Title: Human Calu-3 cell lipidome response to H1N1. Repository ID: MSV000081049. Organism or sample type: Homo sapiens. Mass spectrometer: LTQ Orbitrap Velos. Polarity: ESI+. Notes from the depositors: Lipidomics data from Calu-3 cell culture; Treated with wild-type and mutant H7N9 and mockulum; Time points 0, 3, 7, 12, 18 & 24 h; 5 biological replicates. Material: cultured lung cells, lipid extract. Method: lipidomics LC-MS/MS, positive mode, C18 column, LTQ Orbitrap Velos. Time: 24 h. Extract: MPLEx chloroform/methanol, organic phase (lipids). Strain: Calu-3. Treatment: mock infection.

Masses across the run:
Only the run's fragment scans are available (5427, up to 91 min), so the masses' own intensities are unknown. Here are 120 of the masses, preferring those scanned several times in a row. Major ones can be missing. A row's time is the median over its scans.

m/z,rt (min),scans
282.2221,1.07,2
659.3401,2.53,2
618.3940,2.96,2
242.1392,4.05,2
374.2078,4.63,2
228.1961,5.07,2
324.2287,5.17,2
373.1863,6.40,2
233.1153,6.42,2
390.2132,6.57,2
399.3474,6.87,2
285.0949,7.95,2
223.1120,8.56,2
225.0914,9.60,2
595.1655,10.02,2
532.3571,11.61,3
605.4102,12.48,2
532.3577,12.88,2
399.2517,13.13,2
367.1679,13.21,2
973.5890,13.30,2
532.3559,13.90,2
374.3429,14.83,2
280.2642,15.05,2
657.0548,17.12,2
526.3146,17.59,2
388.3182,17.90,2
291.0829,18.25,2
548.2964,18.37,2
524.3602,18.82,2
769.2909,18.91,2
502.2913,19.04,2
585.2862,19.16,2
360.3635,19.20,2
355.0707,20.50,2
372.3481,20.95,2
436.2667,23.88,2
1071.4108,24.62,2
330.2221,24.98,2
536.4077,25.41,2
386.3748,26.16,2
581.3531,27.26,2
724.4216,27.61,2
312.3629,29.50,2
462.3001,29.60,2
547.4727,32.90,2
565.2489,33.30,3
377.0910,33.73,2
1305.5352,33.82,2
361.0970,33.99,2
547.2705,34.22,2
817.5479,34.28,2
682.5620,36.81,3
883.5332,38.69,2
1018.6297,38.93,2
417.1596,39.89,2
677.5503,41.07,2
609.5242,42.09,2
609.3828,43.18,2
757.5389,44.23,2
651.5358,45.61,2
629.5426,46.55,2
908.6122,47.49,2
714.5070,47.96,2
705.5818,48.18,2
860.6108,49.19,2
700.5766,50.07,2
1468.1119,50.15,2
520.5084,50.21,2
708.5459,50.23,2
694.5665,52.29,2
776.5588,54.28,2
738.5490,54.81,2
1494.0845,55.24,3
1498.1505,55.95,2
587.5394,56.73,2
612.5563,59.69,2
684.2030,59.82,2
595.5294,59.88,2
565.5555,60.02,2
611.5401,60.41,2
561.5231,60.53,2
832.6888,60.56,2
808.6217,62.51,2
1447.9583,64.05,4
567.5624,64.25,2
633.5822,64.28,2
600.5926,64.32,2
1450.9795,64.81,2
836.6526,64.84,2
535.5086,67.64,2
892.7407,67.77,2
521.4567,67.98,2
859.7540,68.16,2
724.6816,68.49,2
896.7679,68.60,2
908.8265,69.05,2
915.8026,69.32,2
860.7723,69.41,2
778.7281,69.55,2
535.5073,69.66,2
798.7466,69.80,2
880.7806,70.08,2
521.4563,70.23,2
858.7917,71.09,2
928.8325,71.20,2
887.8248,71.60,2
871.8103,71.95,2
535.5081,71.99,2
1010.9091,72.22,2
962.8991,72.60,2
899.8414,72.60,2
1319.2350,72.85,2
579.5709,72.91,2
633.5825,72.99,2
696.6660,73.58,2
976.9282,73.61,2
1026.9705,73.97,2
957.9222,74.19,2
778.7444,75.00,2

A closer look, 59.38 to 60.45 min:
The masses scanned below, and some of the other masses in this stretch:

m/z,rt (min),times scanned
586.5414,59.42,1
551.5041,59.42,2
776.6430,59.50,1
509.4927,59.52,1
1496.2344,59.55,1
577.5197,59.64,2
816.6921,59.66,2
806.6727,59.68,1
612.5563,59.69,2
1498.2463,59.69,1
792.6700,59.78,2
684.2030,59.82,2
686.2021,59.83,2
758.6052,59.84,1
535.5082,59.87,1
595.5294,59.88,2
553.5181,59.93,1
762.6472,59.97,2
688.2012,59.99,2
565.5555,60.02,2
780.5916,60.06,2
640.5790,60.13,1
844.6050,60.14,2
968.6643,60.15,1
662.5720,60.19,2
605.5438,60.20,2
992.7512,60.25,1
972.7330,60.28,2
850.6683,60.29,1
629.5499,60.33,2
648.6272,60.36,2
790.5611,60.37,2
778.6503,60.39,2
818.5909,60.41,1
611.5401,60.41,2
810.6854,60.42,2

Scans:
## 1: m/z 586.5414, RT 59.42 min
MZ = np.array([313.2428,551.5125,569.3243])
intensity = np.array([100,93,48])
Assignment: Best ion formula, uncertain: C35H72NO5+.

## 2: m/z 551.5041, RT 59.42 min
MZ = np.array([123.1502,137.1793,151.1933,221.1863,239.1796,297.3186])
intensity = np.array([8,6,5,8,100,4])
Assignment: Ion formula C35H67O4+; adduct and structure open. Estimated probability 0.98. Likely class: Glycerolipids. This scan alone may not settle the call.
Peak formulas, by exact mass: m/z 239.1796 C18H23+

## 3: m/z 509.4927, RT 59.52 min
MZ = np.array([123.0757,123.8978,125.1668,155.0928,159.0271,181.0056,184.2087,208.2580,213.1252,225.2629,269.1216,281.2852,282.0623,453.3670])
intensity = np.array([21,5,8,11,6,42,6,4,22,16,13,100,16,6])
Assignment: Best ion formula, uncertain: C33H65O3+. This scan alone may not settle the call.

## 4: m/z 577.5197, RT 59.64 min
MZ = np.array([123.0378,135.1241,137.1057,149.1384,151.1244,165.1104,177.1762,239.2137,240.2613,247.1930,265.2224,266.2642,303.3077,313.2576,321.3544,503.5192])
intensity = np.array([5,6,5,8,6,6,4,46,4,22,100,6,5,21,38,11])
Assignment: Ion formula C37H69O4+; adduct and structure open. This scan alone may not settle the call.

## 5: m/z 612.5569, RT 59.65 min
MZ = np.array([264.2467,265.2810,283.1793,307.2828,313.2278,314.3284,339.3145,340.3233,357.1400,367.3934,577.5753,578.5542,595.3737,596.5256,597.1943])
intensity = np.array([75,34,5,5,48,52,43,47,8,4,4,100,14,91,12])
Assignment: Ion formula C37H74NO5+; adduct and structure open.

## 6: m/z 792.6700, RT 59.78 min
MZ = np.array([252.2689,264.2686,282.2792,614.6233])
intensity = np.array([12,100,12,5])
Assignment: Probably HexCer 42:2;O2, C48H91NO8, as [M+H-H2O]+. Estimated probability 0.82.
Peak formulas, by exact mass: m/z 252.2689 C17H34N+; m/z 264.2686 C18H34N+; m/z 282.2792 C18H36NO+; m/z 614.6233 C42H80NO+

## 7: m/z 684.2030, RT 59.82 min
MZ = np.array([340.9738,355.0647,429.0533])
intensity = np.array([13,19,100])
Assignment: Reads as siloxane background ion. This scan alone may not settle the call. Estimated probability 0.93.

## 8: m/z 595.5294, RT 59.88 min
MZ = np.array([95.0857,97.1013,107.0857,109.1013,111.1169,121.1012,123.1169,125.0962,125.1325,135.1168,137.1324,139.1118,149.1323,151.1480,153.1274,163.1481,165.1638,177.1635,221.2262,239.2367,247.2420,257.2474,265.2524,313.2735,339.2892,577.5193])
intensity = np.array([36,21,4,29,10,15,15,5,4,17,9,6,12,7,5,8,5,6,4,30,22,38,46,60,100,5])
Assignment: C37H71O5+; most likely C37H70O5 as [M+H]+. No structure assigned. Estimated probability 1.00. Likely class: Glycerolipids.
Peak formulas, by exact mass: m/z 95.0857 C7H11+; m/z 97.1013 C7H13+; m/z 107.0857 C8H11+; m/z 109.1013 C8H13+; m/z 111.1169 C8H15+; m/z 121.1012 C9H13+; m/z 123.1169 C9H15+; m/z 125.0962 C8H13O+; m/z 125.1325 C9H17+; m/z 135.1168 C10H15+; m/z 137.1324 C10H17+; m/z 139.1118 C9H15O+; m/z 149.1323 C11H17+; m/z 151.1480 C11H19+; m/z 153.1274 C10H17O+; m/z 163.1481 C12H19+; m/z 165.1638 C12H21+; m/z 177.1635 C13H21+; m/z 221.2262 C16H29+; m/z 239.2367 C16H31O+; m/z 247.2420 C18H31+; m/z 257.2474 C16H33O2+; m/z 265.2524 C18H33O+; m/z 313.2735 C19H37O3+; m/z 339.2892 C21H39O3+; m/z 577.5193 C37H69O4+ loss of H2O

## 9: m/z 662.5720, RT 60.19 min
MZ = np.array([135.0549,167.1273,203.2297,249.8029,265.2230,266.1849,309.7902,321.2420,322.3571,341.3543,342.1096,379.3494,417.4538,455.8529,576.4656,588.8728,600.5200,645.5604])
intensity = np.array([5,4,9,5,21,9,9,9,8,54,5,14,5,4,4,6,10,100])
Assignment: Best ion formula, uncertain: C41H76NO5+.

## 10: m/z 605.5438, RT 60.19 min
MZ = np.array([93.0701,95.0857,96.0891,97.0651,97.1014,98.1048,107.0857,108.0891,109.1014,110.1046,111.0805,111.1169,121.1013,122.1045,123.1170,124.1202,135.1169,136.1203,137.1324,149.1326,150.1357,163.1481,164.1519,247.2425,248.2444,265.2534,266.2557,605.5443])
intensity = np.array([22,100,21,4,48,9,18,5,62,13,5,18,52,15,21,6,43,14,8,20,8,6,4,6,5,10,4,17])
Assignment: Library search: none. Candidate ion formulas, none certain: C39H74O2P+, score 0.76. If right, neutral C39H73O2P, [M+H]+. Small ions: 163.1481 C12H19+, 149.1326 C11H17+, 137.1324 C10H17+, 135.1169 C10H15+, 123.1170 C9H15+, 121.1013 C9H13+, 111.1169 C8H15+, 109.1014 C8H13+, 107.0857 C8H11+, 97.1014 C7H13+, 95.0857 C7H11+, 93.0701 C7H9+.

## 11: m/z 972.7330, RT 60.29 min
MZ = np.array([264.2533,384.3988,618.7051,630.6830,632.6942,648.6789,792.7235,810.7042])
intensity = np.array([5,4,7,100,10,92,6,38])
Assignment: Ion formula C54H102NO13+; adduct and structure open. This scan alone may not settle the call.

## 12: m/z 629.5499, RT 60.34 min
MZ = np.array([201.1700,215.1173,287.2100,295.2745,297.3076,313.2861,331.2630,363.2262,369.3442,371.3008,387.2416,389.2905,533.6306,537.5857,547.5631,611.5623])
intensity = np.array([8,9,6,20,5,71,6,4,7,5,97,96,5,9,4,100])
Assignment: Ion formula C41H73O4+; adduct and structure open. This scan alone may not settle the call. Some main peaks are unassigned, so the spectrum may be mixed.

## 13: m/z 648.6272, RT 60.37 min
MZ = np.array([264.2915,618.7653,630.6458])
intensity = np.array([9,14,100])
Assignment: Ion formula C42H82NO3+; adduct and structure open. This scan alone may not settle the call. Some main peaks are unassigned, so the spectrum may be mixed.

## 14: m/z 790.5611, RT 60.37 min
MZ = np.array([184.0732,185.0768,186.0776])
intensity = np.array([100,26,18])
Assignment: C42H81NO10P+; most likely C42H80NO10P as [M+H]+. No structure assigned. Estimated probability 0.87. Likely class: Glycerophospholipids. This scan alone may not settle the call.
Peak formulas, by exact mass: m/z 184.0732 C5H15NO4P+

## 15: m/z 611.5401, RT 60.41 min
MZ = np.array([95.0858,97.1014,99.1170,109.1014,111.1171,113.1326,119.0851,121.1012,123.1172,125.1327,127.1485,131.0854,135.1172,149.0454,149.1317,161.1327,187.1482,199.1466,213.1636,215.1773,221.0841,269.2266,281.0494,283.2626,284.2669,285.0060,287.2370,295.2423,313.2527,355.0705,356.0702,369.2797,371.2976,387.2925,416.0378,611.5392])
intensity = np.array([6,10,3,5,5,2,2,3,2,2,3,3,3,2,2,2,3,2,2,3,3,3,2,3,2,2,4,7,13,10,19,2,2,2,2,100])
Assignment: Best ion formula, uncertain: C41H71O3+. Estimated probability 0.51.
Peak formulas, by exact mass: m/z 95.0858 C7H11+; m/z 97.1014 C7H13+; m/z 99.1170 C7H15+; m/z 109.1014 C8H13+; m/z 111.1171 C8H15+; m/z 113.1326 C8H17+; m/z 119.0851 C9H11+; m/z 121.1012 C9H13+; m/z 123.1172 C9H15+; m/z 125.1327 C9H17+; m/z 127.1485 C9H19+; m/z 131.0854 C10H11+; m/z 135.1172 C10H15+; m/z 149.1317 C11H17+; m/z 161.1327 C12H17+; m/z 187.1482 C14H19+; m/z 213.1636 C16H21+; m/z 269.2266 C20H29+; m/z 283.2626 C18H35O2+; m/z 287.2370 C20H31O+; m/z 295.2423 C22H31+; m/z 313.2527 C22H33O+; m/z 369.2797 C25H37O2+; m/z 611.5392 C41H71O3+ (precursor)

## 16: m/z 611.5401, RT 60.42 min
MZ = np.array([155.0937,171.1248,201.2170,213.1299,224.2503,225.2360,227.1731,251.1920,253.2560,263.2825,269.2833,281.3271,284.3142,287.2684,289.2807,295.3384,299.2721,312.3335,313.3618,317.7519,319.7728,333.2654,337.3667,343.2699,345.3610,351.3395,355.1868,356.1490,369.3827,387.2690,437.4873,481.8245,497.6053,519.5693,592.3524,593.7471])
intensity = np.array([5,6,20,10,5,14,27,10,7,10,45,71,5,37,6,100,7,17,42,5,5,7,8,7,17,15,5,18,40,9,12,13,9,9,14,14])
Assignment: Best ion formula, uncertain: C41H71O3+. Another ion of the same compound would help confirm this.

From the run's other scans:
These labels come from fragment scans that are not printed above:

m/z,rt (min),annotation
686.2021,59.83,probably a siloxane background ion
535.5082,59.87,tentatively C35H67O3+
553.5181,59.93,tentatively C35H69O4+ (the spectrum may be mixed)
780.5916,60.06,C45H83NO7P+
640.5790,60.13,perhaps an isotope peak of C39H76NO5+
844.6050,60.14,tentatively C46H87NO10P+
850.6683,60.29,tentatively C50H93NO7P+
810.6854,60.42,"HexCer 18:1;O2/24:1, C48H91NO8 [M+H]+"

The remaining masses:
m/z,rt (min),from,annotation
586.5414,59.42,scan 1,tentatively C35H72NO5+
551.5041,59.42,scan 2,probably C35H67O4+
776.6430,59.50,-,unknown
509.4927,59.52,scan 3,tentatively C33H65O3+
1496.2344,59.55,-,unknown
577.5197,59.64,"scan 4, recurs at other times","probably C37H69O4+ (perhaps background, or a peak's tail)"
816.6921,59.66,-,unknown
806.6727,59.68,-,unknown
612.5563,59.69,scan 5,probably C37H74NO5+
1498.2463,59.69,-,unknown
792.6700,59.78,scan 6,"likely HexCer 42:2;O2, C48H91NO8 [M+H-H2O]+"
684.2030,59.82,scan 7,probably a siloxane background ion
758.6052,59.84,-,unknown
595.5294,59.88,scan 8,probably C37H70O5 [M+H]+
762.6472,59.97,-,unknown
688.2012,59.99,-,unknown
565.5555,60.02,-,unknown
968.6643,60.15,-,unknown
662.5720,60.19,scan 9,tentatively C41H76NO5+
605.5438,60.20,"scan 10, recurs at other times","unknown (perhaps background, or a peak's tail)"
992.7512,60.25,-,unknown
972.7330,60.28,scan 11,probably C54H102NO13+
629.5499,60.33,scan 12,probably C41H73O4+ (the spectrum may be mixed)
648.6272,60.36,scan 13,probably C42H82NO3+ (the spectrum may be mixed)
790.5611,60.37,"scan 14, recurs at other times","probably C42H80NO10P [M+H]+ (perhaps background, or a peak's tail)"
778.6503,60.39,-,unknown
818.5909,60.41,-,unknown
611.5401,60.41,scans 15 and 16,tentatively C41H71O3+